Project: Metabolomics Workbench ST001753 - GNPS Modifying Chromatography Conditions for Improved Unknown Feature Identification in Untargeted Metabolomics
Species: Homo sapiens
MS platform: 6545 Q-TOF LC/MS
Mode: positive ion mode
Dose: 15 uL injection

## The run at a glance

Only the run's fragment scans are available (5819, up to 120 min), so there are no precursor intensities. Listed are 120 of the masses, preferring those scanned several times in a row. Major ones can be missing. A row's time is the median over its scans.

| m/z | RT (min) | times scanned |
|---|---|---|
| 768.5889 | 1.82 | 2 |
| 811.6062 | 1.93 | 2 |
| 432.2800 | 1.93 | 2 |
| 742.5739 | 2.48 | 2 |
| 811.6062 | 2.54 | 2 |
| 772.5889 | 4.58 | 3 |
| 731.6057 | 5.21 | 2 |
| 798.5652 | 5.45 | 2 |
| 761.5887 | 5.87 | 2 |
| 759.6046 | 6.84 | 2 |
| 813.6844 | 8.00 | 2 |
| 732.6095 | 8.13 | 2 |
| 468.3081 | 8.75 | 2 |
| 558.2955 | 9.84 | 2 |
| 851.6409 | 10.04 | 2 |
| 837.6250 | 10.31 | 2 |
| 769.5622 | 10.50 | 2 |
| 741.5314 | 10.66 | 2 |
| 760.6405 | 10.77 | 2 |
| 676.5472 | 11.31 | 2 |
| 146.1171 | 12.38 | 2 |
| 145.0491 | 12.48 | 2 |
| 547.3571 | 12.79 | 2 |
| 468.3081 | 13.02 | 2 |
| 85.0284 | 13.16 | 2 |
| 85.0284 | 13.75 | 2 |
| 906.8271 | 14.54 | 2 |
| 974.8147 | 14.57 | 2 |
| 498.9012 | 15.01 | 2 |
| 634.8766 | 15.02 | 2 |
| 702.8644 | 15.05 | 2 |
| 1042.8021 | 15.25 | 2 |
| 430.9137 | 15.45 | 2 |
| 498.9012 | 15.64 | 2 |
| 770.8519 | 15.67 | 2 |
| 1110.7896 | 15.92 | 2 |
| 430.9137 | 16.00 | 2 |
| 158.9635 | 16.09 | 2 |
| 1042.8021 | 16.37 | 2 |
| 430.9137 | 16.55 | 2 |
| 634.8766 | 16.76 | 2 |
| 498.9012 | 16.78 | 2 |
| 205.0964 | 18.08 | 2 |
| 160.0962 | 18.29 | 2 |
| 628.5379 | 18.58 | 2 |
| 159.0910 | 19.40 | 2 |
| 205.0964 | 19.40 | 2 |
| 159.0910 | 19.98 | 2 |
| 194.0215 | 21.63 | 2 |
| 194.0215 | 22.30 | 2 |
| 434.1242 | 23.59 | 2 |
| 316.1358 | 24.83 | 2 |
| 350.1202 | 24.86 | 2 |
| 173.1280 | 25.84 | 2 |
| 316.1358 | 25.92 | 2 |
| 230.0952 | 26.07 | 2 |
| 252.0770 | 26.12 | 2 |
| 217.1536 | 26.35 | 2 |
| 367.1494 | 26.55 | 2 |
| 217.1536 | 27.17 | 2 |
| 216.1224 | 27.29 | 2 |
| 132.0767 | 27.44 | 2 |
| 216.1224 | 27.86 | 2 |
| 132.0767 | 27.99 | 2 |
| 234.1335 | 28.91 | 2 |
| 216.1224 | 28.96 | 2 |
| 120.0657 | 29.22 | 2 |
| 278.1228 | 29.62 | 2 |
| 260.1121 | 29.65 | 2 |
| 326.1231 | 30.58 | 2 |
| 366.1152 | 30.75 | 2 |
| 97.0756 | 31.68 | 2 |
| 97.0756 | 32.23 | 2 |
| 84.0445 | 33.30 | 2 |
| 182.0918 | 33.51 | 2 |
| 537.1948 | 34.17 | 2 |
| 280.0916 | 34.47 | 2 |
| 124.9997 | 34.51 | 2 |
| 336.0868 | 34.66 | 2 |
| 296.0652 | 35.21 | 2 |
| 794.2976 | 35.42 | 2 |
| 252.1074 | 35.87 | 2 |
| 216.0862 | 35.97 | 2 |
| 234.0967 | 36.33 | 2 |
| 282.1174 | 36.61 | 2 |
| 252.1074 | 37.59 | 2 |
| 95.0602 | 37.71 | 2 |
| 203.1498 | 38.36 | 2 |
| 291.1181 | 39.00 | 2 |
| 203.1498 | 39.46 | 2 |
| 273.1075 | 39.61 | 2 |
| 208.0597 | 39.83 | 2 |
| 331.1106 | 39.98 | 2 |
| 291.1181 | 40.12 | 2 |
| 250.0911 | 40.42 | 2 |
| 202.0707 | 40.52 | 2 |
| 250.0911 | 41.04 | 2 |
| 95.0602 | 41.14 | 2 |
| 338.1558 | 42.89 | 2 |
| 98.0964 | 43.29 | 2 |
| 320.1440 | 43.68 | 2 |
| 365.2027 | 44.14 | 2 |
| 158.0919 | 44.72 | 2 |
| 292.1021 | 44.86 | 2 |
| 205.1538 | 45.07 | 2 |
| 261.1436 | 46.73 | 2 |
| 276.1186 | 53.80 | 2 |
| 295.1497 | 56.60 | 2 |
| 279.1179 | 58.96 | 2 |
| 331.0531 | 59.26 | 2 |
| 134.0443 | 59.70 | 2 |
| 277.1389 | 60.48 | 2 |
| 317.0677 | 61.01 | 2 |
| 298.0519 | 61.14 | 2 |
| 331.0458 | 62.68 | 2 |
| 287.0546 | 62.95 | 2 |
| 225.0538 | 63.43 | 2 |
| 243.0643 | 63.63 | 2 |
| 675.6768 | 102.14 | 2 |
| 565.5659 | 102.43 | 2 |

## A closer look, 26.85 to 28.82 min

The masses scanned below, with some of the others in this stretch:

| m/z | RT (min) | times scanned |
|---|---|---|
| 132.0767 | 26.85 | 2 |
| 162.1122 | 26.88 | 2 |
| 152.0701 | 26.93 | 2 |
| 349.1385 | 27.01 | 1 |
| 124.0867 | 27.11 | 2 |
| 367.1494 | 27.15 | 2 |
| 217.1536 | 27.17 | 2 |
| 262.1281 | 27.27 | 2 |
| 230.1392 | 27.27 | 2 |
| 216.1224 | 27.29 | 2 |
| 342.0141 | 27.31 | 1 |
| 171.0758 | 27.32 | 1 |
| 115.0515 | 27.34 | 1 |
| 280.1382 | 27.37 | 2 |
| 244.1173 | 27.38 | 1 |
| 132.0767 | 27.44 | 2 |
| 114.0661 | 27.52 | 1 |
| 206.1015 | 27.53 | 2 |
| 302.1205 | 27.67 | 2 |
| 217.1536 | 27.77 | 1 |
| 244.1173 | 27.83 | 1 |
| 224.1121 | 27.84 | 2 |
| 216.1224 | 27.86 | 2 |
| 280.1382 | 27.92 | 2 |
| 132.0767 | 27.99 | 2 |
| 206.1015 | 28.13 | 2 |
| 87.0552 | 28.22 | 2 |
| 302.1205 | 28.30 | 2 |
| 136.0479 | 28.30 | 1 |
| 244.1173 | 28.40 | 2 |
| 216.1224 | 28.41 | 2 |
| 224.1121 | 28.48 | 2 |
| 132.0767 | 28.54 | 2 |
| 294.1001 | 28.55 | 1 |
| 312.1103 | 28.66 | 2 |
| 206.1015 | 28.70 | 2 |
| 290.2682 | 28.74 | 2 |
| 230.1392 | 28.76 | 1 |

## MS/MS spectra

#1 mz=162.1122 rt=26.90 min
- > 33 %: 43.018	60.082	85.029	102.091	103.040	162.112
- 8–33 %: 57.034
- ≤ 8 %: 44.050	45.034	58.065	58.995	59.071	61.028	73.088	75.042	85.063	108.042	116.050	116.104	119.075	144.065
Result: Composition C7H16NO3+; not identified further. Estimated probability 1.00.
Peak assignments:
  162.112 = C7H16NO3+ precursor
  103.040 = C4H7O3+ (C3H9N lost)
  102.091 = C5H12NO+ (C2H4O2 lost)
  85.029 = C4H5O2+
  61.028 = C2H5O2+ (C5H11NO lost)
  60.082 = C3H10N+ (C4H6O3 lost)
  57.034 = C3H5O+ (C4H11NO2 lost)
  44.050 = C2H6N+ (C5H10O3 lost)
  43.018 = C2H3O+ (C5H13NO2 lost)

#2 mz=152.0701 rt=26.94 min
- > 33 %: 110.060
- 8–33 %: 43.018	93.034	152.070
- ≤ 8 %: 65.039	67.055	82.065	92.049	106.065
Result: Composition C8H10NO2+; not identified further. Estimated probability 1.00.
Peak assignments:
  152.070 = C8H10NO2+ precursor
  110.060 = C6H8NO+ (C2H2O lost)
  106.065 = C7H8N+ (CH2O2 lost)
  93.034 = C6H5O+ (C2H5NO lost)
  92.049 = C6H6N+ (C2H4O2 lost)
  82.065 = C5H8N+ (C3H2O2 lost)
  67.055 = C5H7+ (C3H3NO2 lost)
  65.039 = C5H5+ (C3H5NO2 lost)
  43.018 = C2H3O+ (C6H7NO lost)

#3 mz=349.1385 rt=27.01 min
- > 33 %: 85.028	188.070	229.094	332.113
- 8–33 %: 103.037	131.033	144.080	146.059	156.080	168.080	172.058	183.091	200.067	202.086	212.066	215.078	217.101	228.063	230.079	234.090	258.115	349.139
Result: Ion C17H21N2O6+, likely [M+H]+ of C17H20N2O6; structure open. Estimated probability 0.79.
Peak assignments:
  349.139 = C17H21N2O6+ precursor
  332.113 = C17H18NO6+ (NH3 lost)
  234.090 = C16H12NO+
  230.079 = C10H14O6+•
  229.094 = C10H15NO5+•
  228.063 = C10H12O6+•
  215.078 = C9H13NO5+•
  202.086 = C12H12NO2+ (C5H9NO4 lost)
  200.067 = C9H12O5+•
  188.070 = C11H10NO2+ (C6H11NO4 lost)
  183.091 = C12H11N2+ (C5H10O6 lost)
  168.080 = C12H10N+ (C5H11NO6 lost)
  156.080 = C11H10N+ (C6H11NO6 lost)
  146.059 = C9H8NO+
  144.080 = C10H10N+
  85.028 = C4H5O2+

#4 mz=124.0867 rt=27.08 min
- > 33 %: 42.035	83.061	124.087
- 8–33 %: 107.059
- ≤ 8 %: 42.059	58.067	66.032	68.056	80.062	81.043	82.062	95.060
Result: Composition C6H10N3+; not identified further. Estimated probability 0.98.
Peak assignments:
  124.087 = C6H10N3+ precursor
  95.060 = C5H7N2+ (CH3N lost)
  83.061 = C4H7N2+ (C2H3N lost)
  42.035 = C2H4N+ (C4H6N2 lost)

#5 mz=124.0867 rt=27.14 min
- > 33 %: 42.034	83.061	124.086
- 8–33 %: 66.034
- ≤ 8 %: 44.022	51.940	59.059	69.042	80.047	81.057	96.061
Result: Composition C6H10N3+; not identified further. Estimated probability 0.98.
Peak assignments:
  124.086 = C6H10N3+ precursor
  83.061 = C4H7N2+ (C2H3N lost)
  66.034 = C4H4N+ (C2H6N2 lost)
  42.034 = C2H4N+ (C4H6N2 lost)

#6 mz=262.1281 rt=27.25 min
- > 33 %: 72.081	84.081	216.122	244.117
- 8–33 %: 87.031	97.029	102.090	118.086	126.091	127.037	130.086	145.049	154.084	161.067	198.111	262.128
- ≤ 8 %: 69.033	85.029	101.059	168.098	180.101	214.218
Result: Composition C11H20NO6+; not identified further. Estimated probability 1.00. Likely class: Carboxylic acids and derivatives.
Peak assignments:
  262.128 = C11H20NO6+ precursor
  244.117 = C11H18NO5+ (H2O lost)
  216.122 = C10H18NO4+ (CH2O2 lost)
  198.111 = C10H16NO3+ (CH2O2 + H2O lost)
  180.101 = C10H14NO2+
  145.049 = C6H9O4+ (C5H11NO2 lost)
  130.086 = C6H12NO2+ (C5H8O4 lost)
  126.091 = C7H12NO+ (C4H8O5 lost)
  118.086 = C5H12NO2+ (C6H8O4 lost)
  101.059 = C5H9O2+ (C6H11NO4 lost)
  97.029 = C5H5O2+ (C6H15NO4 lost)
  85.029 = C4H5O2+ (C7H15NO4 lost)
  84.081 = C5H10N+ (C6H10O6 lost)
  72.081 = C4H10N+ (C7H10O6 lost)
  69.033 = C4H5O+ (C7H15NO5 lost)
Structure candidates for C11H21NO7 [M+H-H2O]+, most likely first:
  N-(1-Deoxy-1-fructosyl)valine, CC(C)C(NCC1(O)OC(CO)C(O)C1O)C(=O)O, p=15%
  CC(C)C(NCC(=O)C(O)C(O)C(O)CO)C(=O)O, p=10%
  N-(1-deoxy-fructopyranos-1-yl)-valine betaine, CC(C)C(NCC1(O)OCC(O)C(O)C1O)C(=O)O, p=4%
  other, p=71%

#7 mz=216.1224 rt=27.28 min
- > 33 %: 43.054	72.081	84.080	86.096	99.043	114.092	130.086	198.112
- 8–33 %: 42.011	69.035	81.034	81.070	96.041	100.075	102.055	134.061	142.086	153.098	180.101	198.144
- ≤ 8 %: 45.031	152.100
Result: Composition C10H18NO4+; not identified further. Possibly formed in the source. Estimated probability 0.99.
Peak assignments:
  198.112 = C10H16NO3+ (H2O lost)
  180.101 = C10H14NO2+ (2 H2O lost)
  142.086 = C7H12NO2+ (C3H6O2 lost)
  134.061 = C8H8NO+
  130.086 = C6H12NO2+ (C4H6O2 lost)
  114.092 = C6H12NO+ (C4H6O3 lost)
  102.055 = C4H8NO2+ (C6H10O2 lost)
  100.075 = C5H10NO+ (C5H8O3 lost)
  99.043 = C5H7O2+ (C5H11NO2 lost)
  86.096 = C5H12N+ (C5H6O4 lost)
  84.080 = C5H10N+ (C5H8O4 lost)
  81.070 = C6H9+ (C4H9NO4 lost)
  81.034 = C5H5O+ (C5H13NO3 lost)
  72.081 = C4H10N+ (C6H8O4 lost)
  43.054 = C3H7+ (C7H11NO4 lost)

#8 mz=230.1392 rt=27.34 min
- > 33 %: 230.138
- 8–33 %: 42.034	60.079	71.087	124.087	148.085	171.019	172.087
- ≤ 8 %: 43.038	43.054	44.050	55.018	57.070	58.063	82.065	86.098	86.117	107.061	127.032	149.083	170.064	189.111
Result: Composition C11H20NO4+; not identified further. Possibly formed in the source. Estimated probability 0.92.
Peak assignments:
  230.138 = C11H20NO4+ precursor
  189.111 = C9H17O4+ (C2H3N lost)
  82.065 = C5H8N+ (C6H12O4 lost)
  71.087 = C5H11+ (C6H9NO4 lost)
  57.070 = C4H9+ (C7H11NO4 lost)
  55.018 = C3H3O+ (C8H17NO3 lost)
  44.050 = C2H6N+ (C9H14O4 lost)
  42.034 = C2H4N+ (C9H16O4 lost)

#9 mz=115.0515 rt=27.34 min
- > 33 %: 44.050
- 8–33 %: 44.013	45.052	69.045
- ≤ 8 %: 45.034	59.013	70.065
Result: By mass alone: 69.045 C3H5N2+, 59.013 C2H3O2+, 44.050 C2H6N+.

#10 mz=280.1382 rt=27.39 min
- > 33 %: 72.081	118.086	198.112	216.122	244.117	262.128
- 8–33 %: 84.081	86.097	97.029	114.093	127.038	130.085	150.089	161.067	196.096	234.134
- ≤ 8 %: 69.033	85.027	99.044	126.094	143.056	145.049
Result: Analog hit: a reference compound | CC(C)(C)C(N)C(=O)OCC(=O)C(O)C(O)C(O)CO | [M+H]+ | delta -14.0157 | -CH2. Ion C11H22NO7+, neutral C11H21NO7. The scaffold is a hypothesis.
Peak assignments:
  262.128 = C11H20NO6+ (H2O lost)
  244.117 = C11H18NO5+ (2 H2O lost)
  234.134 = C10H20NO5+ (CH2O2 lost)
  216.122 = C10H18NO4+ (CH2O2 + H2O lost)
  198.112 = C10H16NO3+
  196.096 = C10H14NO3+
  130.085 = C6H12NO2+ (C5H10O5 lost)
  118.086 = C5H12NO2+ (C6H10O5 lost)
  97.029 = C5H5O2+
  86.097 = C5H12N+ (C6H10O7 lost)
  85.027 = C4H5O2+ (C7H17NO5 lost)
  84.081 = C5H10N+ (C6H12O7 lost)
  72.081 = C4H10N+

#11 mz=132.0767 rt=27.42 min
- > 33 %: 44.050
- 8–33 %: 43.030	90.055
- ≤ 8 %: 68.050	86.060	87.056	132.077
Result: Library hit: Creatine; C4H9N3O2; [M+H]+; CN(CC(=O)O)C(=N)N. No standard was run, so an isomer is possible.
Peak assignments:
  132.077 = C4H10N3O2+ precursor
  90.055 = C3H8NO2+ (CH2N2 lost)
  87.056 = C3H7N2O+ (CH3NO lost)
  44.050 = C2H6N+ (C2H4N2O2 lost)

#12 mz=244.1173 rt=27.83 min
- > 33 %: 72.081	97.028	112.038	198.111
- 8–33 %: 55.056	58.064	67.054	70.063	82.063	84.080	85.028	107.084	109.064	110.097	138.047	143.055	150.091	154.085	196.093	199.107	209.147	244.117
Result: Composition C11H18NO5+; not identified further. Estimated probability 0.98.
Peak assignments:
  244.117 = C11H18NO5+ precursor
  198.111 = C10H16NO3+ (CH2O2 lost)
  154.085 = C8H12NO2+ (C3H6O3 lost)
  150.091 = C9H12NO+ (C2H6O4 lost)
  112.038 = C5H6NO2+ (C6H12O3 lost)
  110.097 = C7H12N+ (C4H6O5 lost)
  109.064 = C7H9O+ (C4H9NO4 lost)
  97.028 = C5H5O2+ (C6H13NO3 lost)
  85.028 = C4H5O2+ (C7H13NO3 lost)
  84.080 = C5H10N+ (C6H8O5 lost)
  72.081 = C4H10N+ (C7H8O5 lost)
  67.054 = C5H7+ (C6H11NO5 lost)
  58.064 = C3H8N+ (C8H10O5 lost)

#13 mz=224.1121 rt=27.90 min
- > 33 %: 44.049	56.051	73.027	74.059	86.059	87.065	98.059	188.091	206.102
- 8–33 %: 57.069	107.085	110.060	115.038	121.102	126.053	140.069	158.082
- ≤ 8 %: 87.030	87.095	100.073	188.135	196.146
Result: Ion C8H18NO6+, likely [M+H]+ of C8H17NO6; structure open. Estimated probability 0.98.
Peak assignments:
  206.102 = C8H16NO5+ (H2O lost)
  188.091 = C8H14NO4+ (2 H2O lost)
  158.082 = C7H12NO3+
  140.069 = C7H10NO2+
  115.038 = C5H7O3+
  110.060 = C6H8NO+
  98.059 = C5H8NO+
  86.059 = C4H8NO+ (C4H10O5 lost)
  74.059 = C3H8NO+ (C5H10O5 lost)
  57.069 = C4H9+ (C4H9NO6 lost)
  44.049 = C2H6N+ (C6H12O6 lost)
Structure candidates for C8H17NO6 [M+H]+, most likely first:
  O=CC(NCCO)C(O)C(O)C(O)CO (in silico), p=11%
  CC(O)NC(C=O)C(O)C(O)C(O)CO (in silico), p=4%
  2-amino-4,5,6,7,8-pentahydroxyoctan-3-one, CC(N)C(=O)C(O)C(O)C(O)C(O)CO, p=3%
  OCCNCC1(O)OCC(O)C(O)C1O (in silico), p=3%
  other, p=79%

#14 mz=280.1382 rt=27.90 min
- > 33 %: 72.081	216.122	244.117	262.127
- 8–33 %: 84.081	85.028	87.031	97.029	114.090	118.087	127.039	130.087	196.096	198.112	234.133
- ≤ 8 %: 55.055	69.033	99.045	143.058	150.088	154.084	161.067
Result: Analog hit: a known compound | CC(C)(C)C(N)C(=O)OCC(=O)C(O)C(O)C(O)CO | [M+H]+ | delta -14.0157 | -CH2. Formula C11H21NO7, [M+H]+. Probably one CH2 fewer (demethylated form or lower homolog); the site is not known. Treat the relationship as a lead only.
Peak assignments:
  262.127 = C11H20NO6+ (H2O lost)
  244.117 = C11H18NO5+ (2 H2O lost)
  234.133 = C10H20NO5+ (CH2O2 lost)
  216.122 = C10H18NO4+ (CH2O2 + H2O lost)
  198.112 = C10H16NO3+
  196.096 = C10H14NO3+
  130.087 = C6H12NO2+ (C5H10O5 lost)
  118.087 = C5H12NO2+ (C6H10O5 lost)
  114.090 = C6H12NO+ (C5H10O6 lost)
  97.029 = C5H5O2+
  85.028 = C4H5O2+ (C7H17NO5 lost)
  84.081 = C5H10N+ (C6H12O7 lost)
  72.081 = C4H10N+
  55.055 = C4H7+

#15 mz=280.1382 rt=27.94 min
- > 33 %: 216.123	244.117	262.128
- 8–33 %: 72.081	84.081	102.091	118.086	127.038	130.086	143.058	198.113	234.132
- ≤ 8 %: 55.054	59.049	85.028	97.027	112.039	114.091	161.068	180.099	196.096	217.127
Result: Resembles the [M+H]+ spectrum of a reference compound (CC(C)(C)C(N)C(=O)OCC(=O)C(O)C(O)C(O)CO, m/z 294.1547); the precursor differs by -CH2. Ion C11H22NO7+, neutral C11H21NO7. Most simply one CH2 fewer (demethylated form or lower homolog), position undetermined. The link is tentative.
Peak assignments:
  262.128 = C11H20NO6+ (H2O lost)
  244.117 = C11H18NO5+ (2 H2O lost)
  234.132 = C10H20NO5+ (CH2O2 lost)
  216.123 = C10H18NO4+ (CH2O2 + H2O lost)
  198.113 = C10H16NO3+
  196.096 = C10H14NO3+
  130.086 = C6H12NO2+ (C5H10O5 lost)
  118.086 = C5H12NO2+ (C6H10O5 lost)
  114.091 = C6H12NO+ (C5H10O6 lost)
  102.091 = C5H12NO+ (C6H10O6 lost)
  97.027 = C5H5O2+
  85.028 = C4H5O2+ (C7H17NO5 lost)
  84.081 = C5H10N+ (C6H12O7 lost)
  72.081 = C4H10N+
  55.054 = C4H7+

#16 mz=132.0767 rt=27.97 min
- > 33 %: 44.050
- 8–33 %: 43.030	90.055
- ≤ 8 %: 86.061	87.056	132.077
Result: Putatively Creatine (C4H9N3O2, [M+H]+): CN(CC(=O)O)C(=N)N.
Peak assignments:
  132.077 = C4H10N3O2+ precursor
  90.055 = C3H8NO2+ (CH2N2 lost)
  87.056 = C3H7N2O+ (CH3NO lost)
  44.050 = C2H6N+ (C2H4N2O2 lost)

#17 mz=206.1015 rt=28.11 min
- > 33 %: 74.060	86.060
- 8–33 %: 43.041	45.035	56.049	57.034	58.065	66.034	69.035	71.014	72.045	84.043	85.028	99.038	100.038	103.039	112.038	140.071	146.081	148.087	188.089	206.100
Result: Composition C8H16NO5+; not identified further. Estimated probability 0.98.
Peak assignments:
  146.081 = C6H12NO3+ (C2H4O2 lost)
  140.071 = C7H10NO2+
  103.039 = C4H7O3+ (C4H9NO2 lost)
  100.038 = C4H6NO2+ (C4H10O3 lost)
  86.060 = C4H8NO+ (C4H8O4 lost)
  85.028 = C4H5O2+ (C4H11NO3 lost)
  74.060 = C3H8NO+ (C5H8O4 lost)
  72.045 = C3H6NO+ (C5H10O4 lost)
  66.034 = C4H4N+
  58.065 = C3H8N+ (C5H8O5 lost)
  57.034 = C3H5O+ (C5H11NO4 lost)
  56.049 = C3H6N+ (C5H10O5 lost)

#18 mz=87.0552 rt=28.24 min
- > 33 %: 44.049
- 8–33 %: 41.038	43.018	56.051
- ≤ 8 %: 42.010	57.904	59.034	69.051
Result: Ion C3H7N2O+, likely [M+H]+ of C3H6N2O; structure open. Estimated probability 0.91.
Peak assignments:
  44.049 = C2H6N+ (HNCO lost)
  43.018 = C2H3O+ (CH4N2 lost)
Structure candidates for C3H6N2O [M+H]+, most likely first:
  2-Imidazolidinone, O=C1NCCN1, p=32%
  4-methyl-1,3-diazetidin-2-one, CC1NC(=O)N1, p=5%
  4,5-dihydro-1,3-oxazol-2-amine, NC1=NCCO1, p=3%
  other, p=60%

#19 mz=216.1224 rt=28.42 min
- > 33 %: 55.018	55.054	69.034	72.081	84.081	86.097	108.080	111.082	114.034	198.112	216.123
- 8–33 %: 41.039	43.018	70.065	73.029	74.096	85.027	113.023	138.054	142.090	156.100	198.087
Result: Best ion formula, uncertain: C10H18NO4+. Estimated probability 0.67.
Peak assignments:
  216.123 = C10H18NO4+ precursor
  198.112 = C10H16NO3+ (H2O lost)
  198.087 = C10H14O4+•
  113.023 = C5H5O3+ (C5H13NO lost)
  108.080 = C7H10N+ (C3H8O4 lost)
  86.097 = C5H12N+ (C5H6O4 lost)
  85.027 = C4H5O2+ (C6H13NO2 lost)
  84.081 = C5H10N+ (C5H8O4 lost)
  74.096 = C4H12N+ (C6H6O4 lost)
  73.029 = C3H5O2+ (C7H13NO2 lost)
  72.081 = C4H10N+ (C6H8O4 lost)
  70.065 = C4H8N+ (C6H10O4 lost)
  69.034 = C4H5O+ (C6H13NO3 lost)
  55.054 = C4H7+ (C6H11NO4 lost)
  55.018 = C3H3O+ (C7H15NO3 lost)
  43.018 = C2H3O+ (C8H15NO3 lost)
  41.039 = C3H5+ (C7H13NO4 lost)

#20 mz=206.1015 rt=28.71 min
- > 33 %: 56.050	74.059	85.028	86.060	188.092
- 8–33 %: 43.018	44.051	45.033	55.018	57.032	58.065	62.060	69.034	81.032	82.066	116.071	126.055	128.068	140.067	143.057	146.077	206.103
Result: Composition C8H16NO5+; not identified further. Estimated probability 1.00.
Peak assignments:
  206.103 = C8H16NO5+ precursor
  188.092 = C8H14NO4+ (H2O lost)
  126.055 = C6H8NO2+
  116.071 = C5H10NO2+ (C3H6O3 lost)
  86.060 = C4H8NO+ (C4H8O4 lost)
  85.028 = C4H5O2+ (C4H11NO3 lost)
  74.059 = C3H8NO+ (C5H8O4 lost)
  69.034 = C4H5O+ (C4H11NO4 lost)
  62.060 = C2H8NO+ (C6H8O4 lost)
  58.065 = C3H8N+ (C5H8O5 lost)
  56.050 = C3H6N+ (C5H10O5 lost)
  55.018 = C3H3O+ (C5H13NO4 lost)
  45.033 = C2H5O+ (C6H11NO4 lost)
  44.051 = C2H6N+ (C6H10O5 lost)
  43.018 = C2H3O+ (C6H13NO4 lost)
Structure candidates for C8H17NO6 [M+H-H2O]+, most likely first:
  O=CC(NCCO)C(O)C(O)C(O)CO (in silico), p=11%
  O=C(CNCCO)C(O)C(O)C(O)CO (in silico), p=4%
  other, p=85%

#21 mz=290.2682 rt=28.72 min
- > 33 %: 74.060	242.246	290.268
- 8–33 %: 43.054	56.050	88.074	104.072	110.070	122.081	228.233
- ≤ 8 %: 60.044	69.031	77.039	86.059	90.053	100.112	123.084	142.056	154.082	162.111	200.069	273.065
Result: Ion C16H36NO3+, likely [M+H]+ of C16H35NO3; structure open.

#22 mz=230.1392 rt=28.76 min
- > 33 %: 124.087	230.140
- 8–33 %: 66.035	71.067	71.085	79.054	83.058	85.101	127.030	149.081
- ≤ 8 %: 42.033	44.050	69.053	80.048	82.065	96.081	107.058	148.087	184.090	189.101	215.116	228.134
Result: Composition C12H16N5+; not identified further. Estimated probability 0.92. Likely class: Diazines. This scan alone may not settle the call.
Peak assignments:
  189.101 = C9H11N5+•
  149.081 = C7H9N4+ (C5H7N lost)
  148.087 = C8H10N3+ (C4H6N2 lost)
  124.087 = C6H10N3+ (C6H6N2 lost)
  96.081 = C6H10N+ (C6H6N4 lost)
  85.101 = C6H13+ (C6H3N5 lost)
  82.065 = C5H8N+ (C7H8N4 lost)
  80.048 = C5H6N+ (C7H10N4 lost)
  79.054 = C6H7+ (C6H9N5 lost)
  71.085 = C5H11+ (C7H5N5 lost)
  66.035 = C4H4N+ (C8H12N4 lost)
  44.050 = C2H6N+ (C10H10N4 lost)

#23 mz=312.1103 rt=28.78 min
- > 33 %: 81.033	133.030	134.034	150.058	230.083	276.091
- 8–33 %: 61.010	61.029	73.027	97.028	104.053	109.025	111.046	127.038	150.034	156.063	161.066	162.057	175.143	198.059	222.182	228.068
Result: Best ion formula, uncertain: C11H22NO7S+. Estimated probability 0.57.
Peak assignments:
  276.091 = C11H18NO5S+ (2 H2O lost)
  230.083 = C10H16NO3S+
  228.068 = C10H14NO3S+
  198.059 = C9H12NO2S+
  150.058 = C5H12NO2S+ (C6H10O5 lost)
  127.038 = C6H7O3+
  104.053 = C4H10NS+
  97.028 = C5H5O2+
  81.033 = C5H5O+
  73.027 = C3H5O2+
  61.029 = C2H5O2+
  61.010 = C2H5S+
Structure candidates for C11H21NO7S [M+H]+, most likely first:
  CSCCC(NC1(CO)OC(CO)C(O)C1O)C(=O)O, p=9%
  CSCCC(N)C(=O)OC(C=O)C(O)C(O)C(O)CO, p=4%
  other, p=87%

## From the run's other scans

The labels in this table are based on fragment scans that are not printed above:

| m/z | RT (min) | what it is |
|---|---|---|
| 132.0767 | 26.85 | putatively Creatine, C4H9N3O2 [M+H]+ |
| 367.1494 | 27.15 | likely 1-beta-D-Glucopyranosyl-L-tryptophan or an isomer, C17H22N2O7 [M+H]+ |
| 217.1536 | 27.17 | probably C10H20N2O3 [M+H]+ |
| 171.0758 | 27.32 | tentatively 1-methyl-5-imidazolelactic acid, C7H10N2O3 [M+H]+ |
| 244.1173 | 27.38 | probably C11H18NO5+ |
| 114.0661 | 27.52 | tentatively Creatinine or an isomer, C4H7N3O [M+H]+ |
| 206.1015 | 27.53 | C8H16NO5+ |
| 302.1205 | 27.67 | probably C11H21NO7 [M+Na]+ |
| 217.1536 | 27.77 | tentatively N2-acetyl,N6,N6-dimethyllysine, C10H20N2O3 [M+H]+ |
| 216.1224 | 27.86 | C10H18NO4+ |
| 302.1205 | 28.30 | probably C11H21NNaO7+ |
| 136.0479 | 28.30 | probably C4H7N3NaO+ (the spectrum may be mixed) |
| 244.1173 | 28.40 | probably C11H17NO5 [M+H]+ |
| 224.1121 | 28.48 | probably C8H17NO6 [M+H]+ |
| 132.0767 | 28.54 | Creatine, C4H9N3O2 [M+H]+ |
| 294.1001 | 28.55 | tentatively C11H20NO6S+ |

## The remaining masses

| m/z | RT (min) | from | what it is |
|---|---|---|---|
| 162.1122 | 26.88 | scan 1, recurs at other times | C7H16NO3+ (perhaps background, or a peak's tail) |
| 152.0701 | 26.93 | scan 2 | C8H10NO2+ |
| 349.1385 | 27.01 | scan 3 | probably C17H20N2O6 [M+H]+ |
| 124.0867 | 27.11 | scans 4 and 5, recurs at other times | C6H10N3+ (perhaps background, or a peak's tail) |
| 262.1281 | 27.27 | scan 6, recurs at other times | C11H20NO6+ (perhaps background, or a peak's tail) |
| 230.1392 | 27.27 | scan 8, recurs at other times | probably C11H20NO4+ (perhaps background, or a peak's tail) |
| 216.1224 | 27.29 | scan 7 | C10H18NO4+ |
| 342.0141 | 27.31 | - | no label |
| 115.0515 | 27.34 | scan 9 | no label |
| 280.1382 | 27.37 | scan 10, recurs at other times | probably C11H21NO7 [M+H]+ (perhaps background, or a peak's tail) |
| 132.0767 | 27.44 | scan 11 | putatively Creatine, C4H9N3O2 [M+H]+ |
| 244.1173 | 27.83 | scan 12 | C11H18NO5+ |
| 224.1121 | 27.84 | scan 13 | probably C8H17NO6 [M+H]+ |
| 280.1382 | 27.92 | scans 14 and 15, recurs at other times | probably C11H21NO7 [M+H]+ (perhaps background, or a peak's tail) |
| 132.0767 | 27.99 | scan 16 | putatively Creatine, C4H9N3O2 [M+H]+ |
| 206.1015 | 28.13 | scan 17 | C8H16NO5+ |
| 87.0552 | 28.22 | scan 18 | probably C3H6N2O [M+H]+ |
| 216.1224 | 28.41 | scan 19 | tentatively C10H18NO4+ |
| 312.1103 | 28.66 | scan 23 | tentatively C11H22NO7S+ |
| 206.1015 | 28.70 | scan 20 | C8H16NO5+ |
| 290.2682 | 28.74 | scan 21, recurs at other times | probably C16H35NO3 [M+H]+ (perhaps background, or a peak's tail) |
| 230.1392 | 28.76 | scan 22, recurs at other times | probably C12H16N5+ (perhaps background, or a peak's tail) |